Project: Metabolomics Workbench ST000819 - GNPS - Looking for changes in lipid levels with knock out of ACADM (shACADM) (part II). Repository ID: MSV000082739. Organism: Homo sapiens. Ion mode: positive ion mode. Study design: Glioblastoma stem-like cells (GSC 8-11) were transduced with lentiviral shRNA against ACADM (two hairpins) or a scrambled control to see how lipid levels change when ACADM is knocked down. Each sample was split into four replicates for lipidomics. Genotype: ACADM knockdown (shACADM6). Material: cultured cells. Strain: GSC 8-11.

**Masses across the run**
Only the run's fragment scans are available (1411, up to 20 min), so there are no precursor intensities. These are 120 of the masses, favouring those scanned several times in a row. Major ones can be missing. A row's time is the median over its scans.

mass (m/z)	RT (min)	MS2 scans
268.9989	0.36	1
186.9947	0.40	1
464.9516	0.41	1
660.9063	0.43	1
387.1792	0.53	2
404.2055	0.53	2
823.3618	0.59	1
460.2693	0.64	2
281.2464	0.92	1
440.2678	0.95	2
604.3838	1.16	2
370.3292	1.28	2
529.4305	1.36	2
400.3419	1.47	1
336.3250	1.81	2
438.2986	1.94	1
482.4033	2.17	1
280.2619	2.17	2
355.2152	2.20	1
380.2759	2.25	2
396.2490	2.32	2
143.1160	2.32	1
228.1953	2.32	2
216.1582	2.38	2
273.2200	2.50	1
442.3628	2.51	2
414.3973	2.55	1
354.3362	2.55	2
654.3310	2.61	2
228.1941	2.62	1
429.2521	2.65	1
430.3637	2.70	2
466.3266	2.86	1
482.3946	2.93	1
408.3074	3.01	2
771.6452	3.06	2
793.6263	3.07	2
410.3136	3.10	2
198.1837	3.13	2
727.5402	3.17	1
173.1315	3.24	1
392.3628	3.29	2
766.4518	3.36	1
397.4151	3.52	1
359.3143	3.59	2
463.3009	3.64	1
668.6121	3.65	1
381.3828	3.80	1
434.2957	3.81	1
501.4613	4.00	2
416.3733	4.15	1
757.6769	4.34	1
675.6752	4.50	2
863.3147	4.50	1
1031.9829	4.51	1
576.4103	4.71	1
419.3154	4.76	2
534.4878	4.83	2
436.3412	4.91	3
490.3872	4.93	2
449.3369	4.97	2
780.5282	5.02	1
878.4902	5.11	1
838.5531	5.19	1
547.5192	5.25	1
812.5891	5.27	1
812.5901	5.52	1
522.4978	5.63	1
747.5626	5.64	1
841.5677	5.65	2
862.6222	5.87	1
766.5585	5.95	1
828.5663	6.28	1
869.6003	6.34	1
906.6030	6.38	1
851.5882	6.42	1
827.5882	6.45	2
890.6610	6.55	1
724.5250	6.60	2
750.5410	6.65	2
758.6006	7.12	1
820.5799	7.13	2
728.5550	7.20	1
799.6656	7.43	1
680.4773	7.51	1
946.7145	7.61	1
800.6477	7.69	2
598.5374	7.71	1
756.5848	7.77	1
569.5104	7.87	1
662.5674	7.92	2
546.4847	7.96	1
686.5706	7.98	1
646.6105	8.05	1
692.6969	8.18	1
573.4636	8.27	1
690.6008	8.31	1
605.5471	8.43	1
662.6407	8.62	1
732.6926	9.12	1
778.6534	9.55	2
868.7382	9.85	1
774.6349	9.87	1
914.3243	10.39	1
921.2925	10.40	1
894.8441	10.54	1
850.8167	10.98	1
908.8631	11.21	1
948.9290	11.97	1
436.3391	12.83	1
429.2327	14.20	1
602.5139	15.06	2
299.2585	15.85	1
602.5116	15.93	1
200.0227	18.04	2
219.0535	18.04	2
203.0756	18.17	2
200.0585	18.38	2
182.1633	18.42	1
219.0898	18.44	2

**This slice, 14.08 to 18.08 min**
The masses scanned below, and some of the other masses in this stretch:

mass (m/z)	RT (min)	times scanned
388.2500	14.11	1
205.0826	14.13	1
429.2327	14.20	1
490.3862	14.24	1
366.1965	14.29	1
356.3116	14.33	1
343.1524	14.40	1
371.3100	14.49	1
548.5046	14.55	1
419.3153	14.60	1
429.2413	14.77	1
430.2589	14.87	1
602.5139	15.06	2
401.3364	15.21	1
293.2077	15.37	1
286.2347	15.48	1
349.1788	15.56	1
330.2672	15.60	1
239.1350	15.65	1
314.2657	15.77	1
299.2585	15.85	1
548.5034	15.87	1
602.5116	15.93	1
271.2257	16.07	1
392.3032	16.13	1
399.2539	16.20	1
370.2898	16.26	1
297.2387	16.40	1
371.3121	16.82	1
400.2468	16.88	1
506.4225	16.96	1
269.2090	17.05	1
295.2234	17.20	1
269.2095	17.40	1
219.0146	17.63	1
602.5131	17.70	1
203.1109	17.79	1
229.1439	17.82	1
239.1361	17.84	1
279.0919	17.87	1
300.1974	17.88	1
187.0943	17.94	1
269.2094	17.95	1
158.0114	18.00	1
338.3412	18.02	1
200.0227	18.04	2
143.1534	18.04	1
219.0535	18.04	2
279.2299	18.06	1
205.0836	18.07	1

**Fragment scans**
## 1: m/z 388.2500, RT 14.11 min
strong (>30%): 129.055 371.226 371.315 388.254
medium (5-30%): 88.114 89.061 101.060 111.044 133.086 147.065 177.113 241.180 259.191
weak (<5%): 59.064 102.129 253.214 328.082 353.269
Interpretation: Neutral losses: NH3 to 371.226. Small ions: 101.060 C5H9O2+.

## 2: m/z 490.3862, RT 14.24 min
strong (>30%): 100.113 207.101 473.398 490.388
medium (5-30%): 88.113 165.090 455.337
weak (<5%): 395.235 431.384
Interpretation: Tentative composition C30H52NO4+.

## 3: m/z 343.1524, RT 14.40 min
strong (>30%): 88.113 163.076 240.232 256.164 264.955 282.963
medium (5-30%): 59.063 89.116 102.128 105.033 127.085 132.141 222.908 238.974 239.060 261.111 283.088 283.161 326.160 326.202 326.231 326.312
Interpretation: Small ions: 102.128 C6H16N+, 88.113 C5H14N+.

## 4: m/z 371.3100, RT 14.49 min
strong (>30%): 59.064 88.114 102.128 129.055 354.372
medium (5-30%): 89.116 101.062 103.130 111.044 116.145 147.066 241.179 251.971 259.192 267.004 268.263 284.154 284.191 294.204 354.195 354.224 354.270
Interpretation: Small ions: 129.055 C6H9O3+, 102.128 C6H16N+.

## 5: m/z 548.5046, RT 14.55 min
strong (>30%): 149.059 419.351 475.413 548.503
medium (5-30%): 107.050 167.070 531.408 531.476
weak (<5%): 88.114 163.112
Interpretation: Likely Irganox 1076, CCCCCCCCCCCCCCCCCCOC(=O)CCc1cc(C(C)(C)C)c(O)c(C(C)(C)C)c1 or a close isomer (C35H62O3, [M+NH4]+). Estimated probability 0.90. Class: Fatty Acyls.
Possible structures for C35H62O3 [M+NH4]+ (probability):
- 0.41 Irganox 1076, CCCCCCCCCCCCCCCCCCOC(=O)CCc1cc(C(C)(C)C)c(O)c(C(C)(C)C)c1
- 0.59 none of these

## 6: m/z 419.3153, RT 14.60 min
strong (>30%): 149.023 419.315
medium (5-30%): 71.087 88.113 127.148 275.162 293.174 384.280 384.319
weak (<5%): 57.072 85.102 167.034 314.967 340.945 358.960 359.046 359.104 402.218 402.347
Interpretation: Neutral losses: H2O + NH3 to 384.280. Small ions: 127.148 C9H19+, 88.113 C5H14N+, 85.102 C6H13+. Formula candidates: C26H43O4+, score 0.10. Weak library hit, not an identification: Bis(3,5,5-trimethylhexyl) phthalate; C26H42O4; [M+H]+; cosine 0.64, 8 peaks.

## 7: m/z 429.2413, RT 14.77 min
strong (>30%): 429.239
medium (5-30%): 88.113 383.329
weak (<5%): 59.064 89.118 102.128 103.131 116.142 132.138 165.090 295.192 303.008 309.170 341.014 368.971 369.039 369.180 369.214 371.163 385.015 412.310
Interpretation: Small ions: 132.138 C7H18NO+, 102.128 C6H16N+, 88.113 C5H14N+.

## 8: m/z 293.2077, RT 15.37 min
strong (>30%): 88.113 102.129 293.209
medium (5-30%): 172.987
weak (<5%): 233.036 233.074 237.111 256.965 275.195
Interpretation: Tentative composition C16H30NaO3+. Another ion of the same compound would help confirm this.

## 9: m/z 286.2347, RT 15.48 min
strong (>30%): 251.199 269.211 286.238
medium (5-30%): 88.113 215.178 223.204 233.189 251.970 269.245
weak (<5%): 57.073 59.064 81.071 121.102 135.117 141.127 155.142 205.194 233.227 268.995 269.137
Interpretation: Neutral losses: H2O + NH3 to 251.199. Formula candidates: C16H32NO3+, score 0.68. Top candidate: [M+H]+ of C16H31NO3.

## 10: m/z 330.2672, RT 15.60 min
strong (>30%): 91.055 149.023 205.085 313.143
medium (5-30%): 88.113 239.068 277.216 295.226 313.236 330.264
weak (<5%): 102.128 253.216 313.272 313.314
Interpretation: Small ions: 91.055 C7H7+, 88.113 C5H14N+. Often a marker: 91.055 (benzyl or tropylium); isomers are possible.

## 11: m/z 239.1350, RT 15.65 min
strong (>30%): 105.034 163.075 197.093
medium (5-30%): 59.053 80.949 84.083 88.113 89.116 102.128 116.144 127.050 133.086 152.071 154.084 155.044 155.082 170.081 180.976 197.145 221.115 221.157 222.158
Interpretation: No annotation.

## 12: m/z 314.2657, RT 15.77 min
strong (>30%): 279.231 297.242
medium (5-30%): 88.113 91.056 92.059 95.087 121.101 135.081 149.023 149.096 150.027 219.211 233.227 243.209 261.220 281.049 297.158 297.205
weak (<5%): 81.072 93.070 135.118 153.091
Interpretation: Small ions: 95.087 C7H11+. Formula candidates: C18H36NO3+, score 0.70.

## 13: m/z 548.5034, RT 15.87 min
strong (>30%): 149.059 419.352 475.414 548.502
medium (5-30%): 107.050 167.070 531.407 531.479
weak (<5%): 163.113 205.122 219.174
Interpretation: Neutral losses: NH3 to 531.479. Likely Irganox 1076, CCCCCCCCCCCCCCCCCCOC(=O)CCc1cc(C(C)(C)C)c(O)c(C(C)(C)C)c1 or a close isomer (C35H62O3, [M+NH4]+). Estimated probability 0.87. Class: Fatty Acyls.
Possible structures for C35H62O3 [M+NH4]+ (probability):
- 0.39 Irganox 1076, CCCCCCCCCCCCCCCCCCOC(=O)CCc1cc(C(C)(C)C)c(O)c(C(C)(C)C)c1
- 0.03 octadecyl 3-(2,3-ditert-butyl-4-hydroxyphenyl)propanoate, CCCCCCCCCCCCCCCCCCOC(=O)CCc1ccc(O)c(C(C)(C)C)c1C(C)(C)C
- 0.58 none of these

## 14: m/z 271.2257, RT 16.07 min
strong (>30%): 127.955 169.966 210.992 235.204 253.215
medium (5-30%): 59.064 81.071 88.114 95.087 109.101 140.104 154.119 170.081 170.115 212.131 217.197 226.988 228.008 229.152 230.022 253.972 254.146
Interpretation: Neutral losses: H2O to 253.215, 2 H2O to 235.204. Small ions: 109.101 C8H13+, 81.071 C6H9+.

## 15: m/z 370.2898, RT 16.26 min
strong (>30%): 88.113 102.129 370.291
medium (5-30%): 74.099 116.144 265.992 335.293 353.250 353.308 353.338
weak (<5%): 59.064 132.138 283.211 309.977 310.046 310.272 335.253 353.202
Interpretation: Small ions: 132.138 C7H18NO+, 116.144 C7H18N+, 102.129 C6H16N+, 88.113 C5H14N+.

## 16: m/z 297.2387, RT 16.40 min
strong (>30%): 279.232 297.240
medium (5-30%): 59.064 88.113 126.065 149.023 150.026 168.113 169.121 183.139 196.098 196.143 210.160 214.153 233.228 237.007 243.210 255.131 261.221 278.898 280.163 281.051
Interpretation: Unassigned.

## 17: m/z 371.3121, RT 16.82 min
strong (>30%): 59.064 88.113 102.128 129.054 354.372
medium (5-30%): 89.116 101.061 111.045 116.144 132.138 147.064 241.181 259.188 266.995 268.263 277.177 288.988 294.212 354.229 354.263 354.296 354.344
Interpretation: Small ions: 116.144 C7H18N+, 111.045 C6H7O2+, 102.128 C6H16N+, 101.061 C5H9O2+, 88.113 C5H14N+.

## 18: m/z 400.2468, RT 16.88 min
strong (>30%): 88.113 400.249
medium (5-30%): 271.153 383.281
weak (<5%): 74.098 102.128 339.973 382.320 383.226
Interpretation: Small ions: 88.113 C5H14N+. Formula candidates: C24H34NO4+, score 0.50.

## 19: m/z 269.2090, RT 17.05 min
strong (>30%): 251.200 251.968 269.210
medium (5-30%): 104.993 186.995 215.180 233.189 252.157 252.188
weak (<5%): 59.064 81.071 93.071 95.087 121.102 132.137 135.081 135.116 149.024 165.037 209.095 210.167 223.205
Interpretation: Neutral losses: H2O to 251.200.

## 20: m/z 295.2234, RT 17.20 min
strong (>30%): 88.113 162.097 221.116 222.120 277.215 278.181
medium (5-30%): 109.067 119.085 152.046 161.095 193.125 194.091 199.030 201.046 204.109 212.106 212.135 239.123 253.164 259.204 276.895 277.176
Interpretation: Neutral losses: H2O to 277.215, 2 H2O to 259.204. Small ions: 88.113 C5H14N+.

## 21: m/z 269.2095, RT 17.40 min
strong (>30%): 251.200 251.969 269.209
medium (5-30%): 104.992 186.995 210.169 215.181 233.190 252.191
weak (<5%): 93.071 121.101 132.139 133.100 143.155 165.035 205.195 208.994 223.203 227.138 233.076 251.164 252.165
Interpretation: Neutral losses: H2O to 251.200. Small ions: 132.139 C7H18NO+.

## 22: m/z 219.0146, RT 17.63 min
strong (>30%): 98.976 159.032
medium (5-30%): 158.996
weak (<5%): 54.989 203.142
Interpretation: Probably not a sample metabolite as such: calcium adduct ion, CaC4H9N3O5+. Estimated probability 0.62.

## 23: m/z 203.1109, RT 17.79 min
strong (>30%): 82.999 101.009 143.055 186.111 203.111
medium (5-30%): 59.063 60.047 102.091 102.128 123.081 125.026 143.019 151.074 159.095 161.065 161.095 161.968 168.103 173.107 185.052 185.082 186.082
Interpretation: Not annotated.

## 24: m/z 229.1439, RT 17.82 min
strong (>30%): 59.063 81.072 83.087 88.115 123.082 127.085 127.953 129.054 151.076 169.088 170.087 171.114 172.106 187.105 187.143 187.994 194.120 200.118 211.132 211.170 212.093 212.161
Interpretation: Neutral losses: C6H10O4 to 83.087. Tentative composition C12H21O4+. This spectrum alone may not be enough to confirm it.

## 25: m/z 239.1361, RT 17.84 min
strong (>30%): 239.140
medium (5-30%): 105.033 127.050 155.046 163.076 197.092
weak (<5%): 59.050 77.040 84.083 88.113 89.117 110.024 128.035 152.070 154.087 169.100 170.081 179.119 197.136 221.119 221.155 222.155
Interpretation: No annotation.

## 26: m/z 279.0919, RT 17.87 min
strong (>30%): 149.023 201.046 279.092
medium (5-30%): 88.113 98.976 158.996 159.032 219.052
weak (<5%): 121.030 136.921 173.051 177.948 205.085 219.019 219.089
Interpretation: Neutral losses: C6H6 to 201.046. [M+H]+ of C18H15OP: Triphenylphosphine oxide, O=P(c1ccccc1)(c1ccccc1)c1ccccc1, or an isomer much like it.

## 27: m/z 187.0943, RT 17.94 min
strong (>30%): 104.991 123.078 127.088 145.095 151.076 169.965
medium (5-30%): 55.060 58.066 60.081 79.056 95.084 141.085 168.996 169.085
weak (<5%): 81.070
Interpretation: Neutral losses: H2O to 169.085, CH2O2 + H2O to 123.078. Tentative composition C9H15O4+. This spectrum alone may not be enough to confirm it.

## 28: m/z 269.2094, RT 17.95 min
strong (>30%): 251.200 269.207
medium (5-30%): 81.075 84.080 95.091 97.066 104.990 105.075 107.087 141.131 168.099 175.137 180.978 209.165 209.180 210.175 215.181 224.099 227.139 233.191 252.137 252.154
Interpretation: Neutral losses: H2O to 251.200.

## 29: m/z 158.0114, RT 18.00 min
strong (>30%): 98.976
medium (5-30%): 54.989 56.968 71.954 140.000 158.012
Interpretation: Reads as inorganic or metal-containing ion. Estimated probability 0.80.

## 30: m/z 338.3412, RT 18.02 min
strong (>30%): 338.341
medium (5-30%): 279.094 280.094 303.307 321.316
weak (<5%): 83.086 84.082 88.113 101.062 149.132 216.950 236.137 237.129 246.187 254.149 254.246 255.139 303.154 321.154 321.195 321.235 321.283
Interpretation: Neutral losses: NH3 to 321.316. Tentative composition C22H44NO+.

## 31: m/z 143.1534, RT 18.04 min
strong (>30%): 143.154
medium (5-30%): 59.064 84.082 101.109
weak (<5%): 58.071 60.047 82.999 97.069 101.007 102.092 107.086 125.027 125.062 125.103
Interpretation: Tentative composition C8H19N2+. This spectrum alone may not be enough to confirm it.

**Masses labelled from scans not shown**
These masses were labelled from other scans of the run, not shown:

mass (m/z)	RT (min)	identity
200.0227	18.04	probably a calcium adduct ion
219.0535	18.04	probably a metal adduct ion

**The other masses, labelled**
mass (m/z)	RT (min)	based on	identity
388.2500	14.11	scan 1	unknown
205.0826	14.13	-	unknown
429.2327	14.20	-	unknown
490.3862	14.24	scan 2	tentatively C30H52NO4+
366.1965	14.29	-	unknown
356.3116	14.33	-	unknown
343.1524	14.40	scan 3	unknown
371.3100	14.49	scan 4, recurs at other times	unknown (perhaps background, or a peak's tail)
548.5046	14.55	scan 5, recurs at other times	likely Irganox 1076 or an isomer, C35H62O3 [M+NH4]+, usually a lab contaminant (perhaps background, or a peak's tail)
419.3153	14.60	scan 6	unknown
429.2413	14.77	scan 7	unknown
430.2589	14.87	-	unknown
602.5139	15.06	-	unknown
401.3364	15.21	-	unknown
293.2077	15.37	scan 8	tentatively C16H30NaO3+
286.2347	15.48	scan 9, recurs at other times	unknown (perhaps background, or a peak's tail)
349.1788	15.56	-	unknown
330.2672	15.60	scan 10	unknown
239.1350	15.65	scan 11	unknown
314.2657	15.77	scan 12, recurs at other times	unknown (perhaps background, or a peak's tail)
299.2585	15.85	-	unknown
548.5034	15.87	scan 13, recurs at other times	likely Irganox 1076 or an isomer, C35H62O3 [M+NH4]+, usually a lab contaminant (perhaps background, or a peak's tail)
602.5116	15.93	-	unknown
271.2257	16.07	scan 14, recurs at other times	unknown (perhaps background, or a peak's tail)
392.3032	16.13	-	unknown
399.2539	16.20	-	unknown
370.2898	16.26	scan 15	unknown
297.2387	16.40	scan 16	unknown
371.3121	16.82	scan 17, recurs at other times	unknown (perhaps background, or a peak's tail)
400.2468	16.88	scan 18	unknown
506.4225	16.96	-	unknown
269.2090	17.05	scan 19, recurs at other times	unknown (perhaps background, or a peak's tail)
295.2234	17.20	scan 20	unknown
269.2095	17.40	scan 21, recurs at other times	unknown (perhaps background, or a peak's tail)
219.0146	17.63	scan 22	probably a calcium adduct ion
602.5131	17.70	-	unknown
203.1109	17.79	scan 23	unknown
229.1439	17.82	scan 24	tentatively C12H21O4+
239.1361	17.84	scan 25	unknown
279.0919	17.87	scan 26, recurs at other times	likely Triphenylphosphine oxide or an isomer, C18H15OP [M+H]+, usually a lab contaminant (perhaps background, or a peak's tail)
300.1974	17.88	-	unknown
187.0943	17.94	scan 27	tentatively C9H15O4+
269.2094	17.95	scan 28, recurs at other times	unknown (perhaps background, or a peak's tail)
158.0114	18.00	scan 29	probably an inorganic or metal-containing ion
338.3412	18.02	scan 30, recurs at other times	tentatively C22H44NO+ (perhaps background, or a peak's tail)
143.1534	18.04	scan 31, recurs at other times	tentatively C8H19N2+ (perhaps background, or a peak's tail)
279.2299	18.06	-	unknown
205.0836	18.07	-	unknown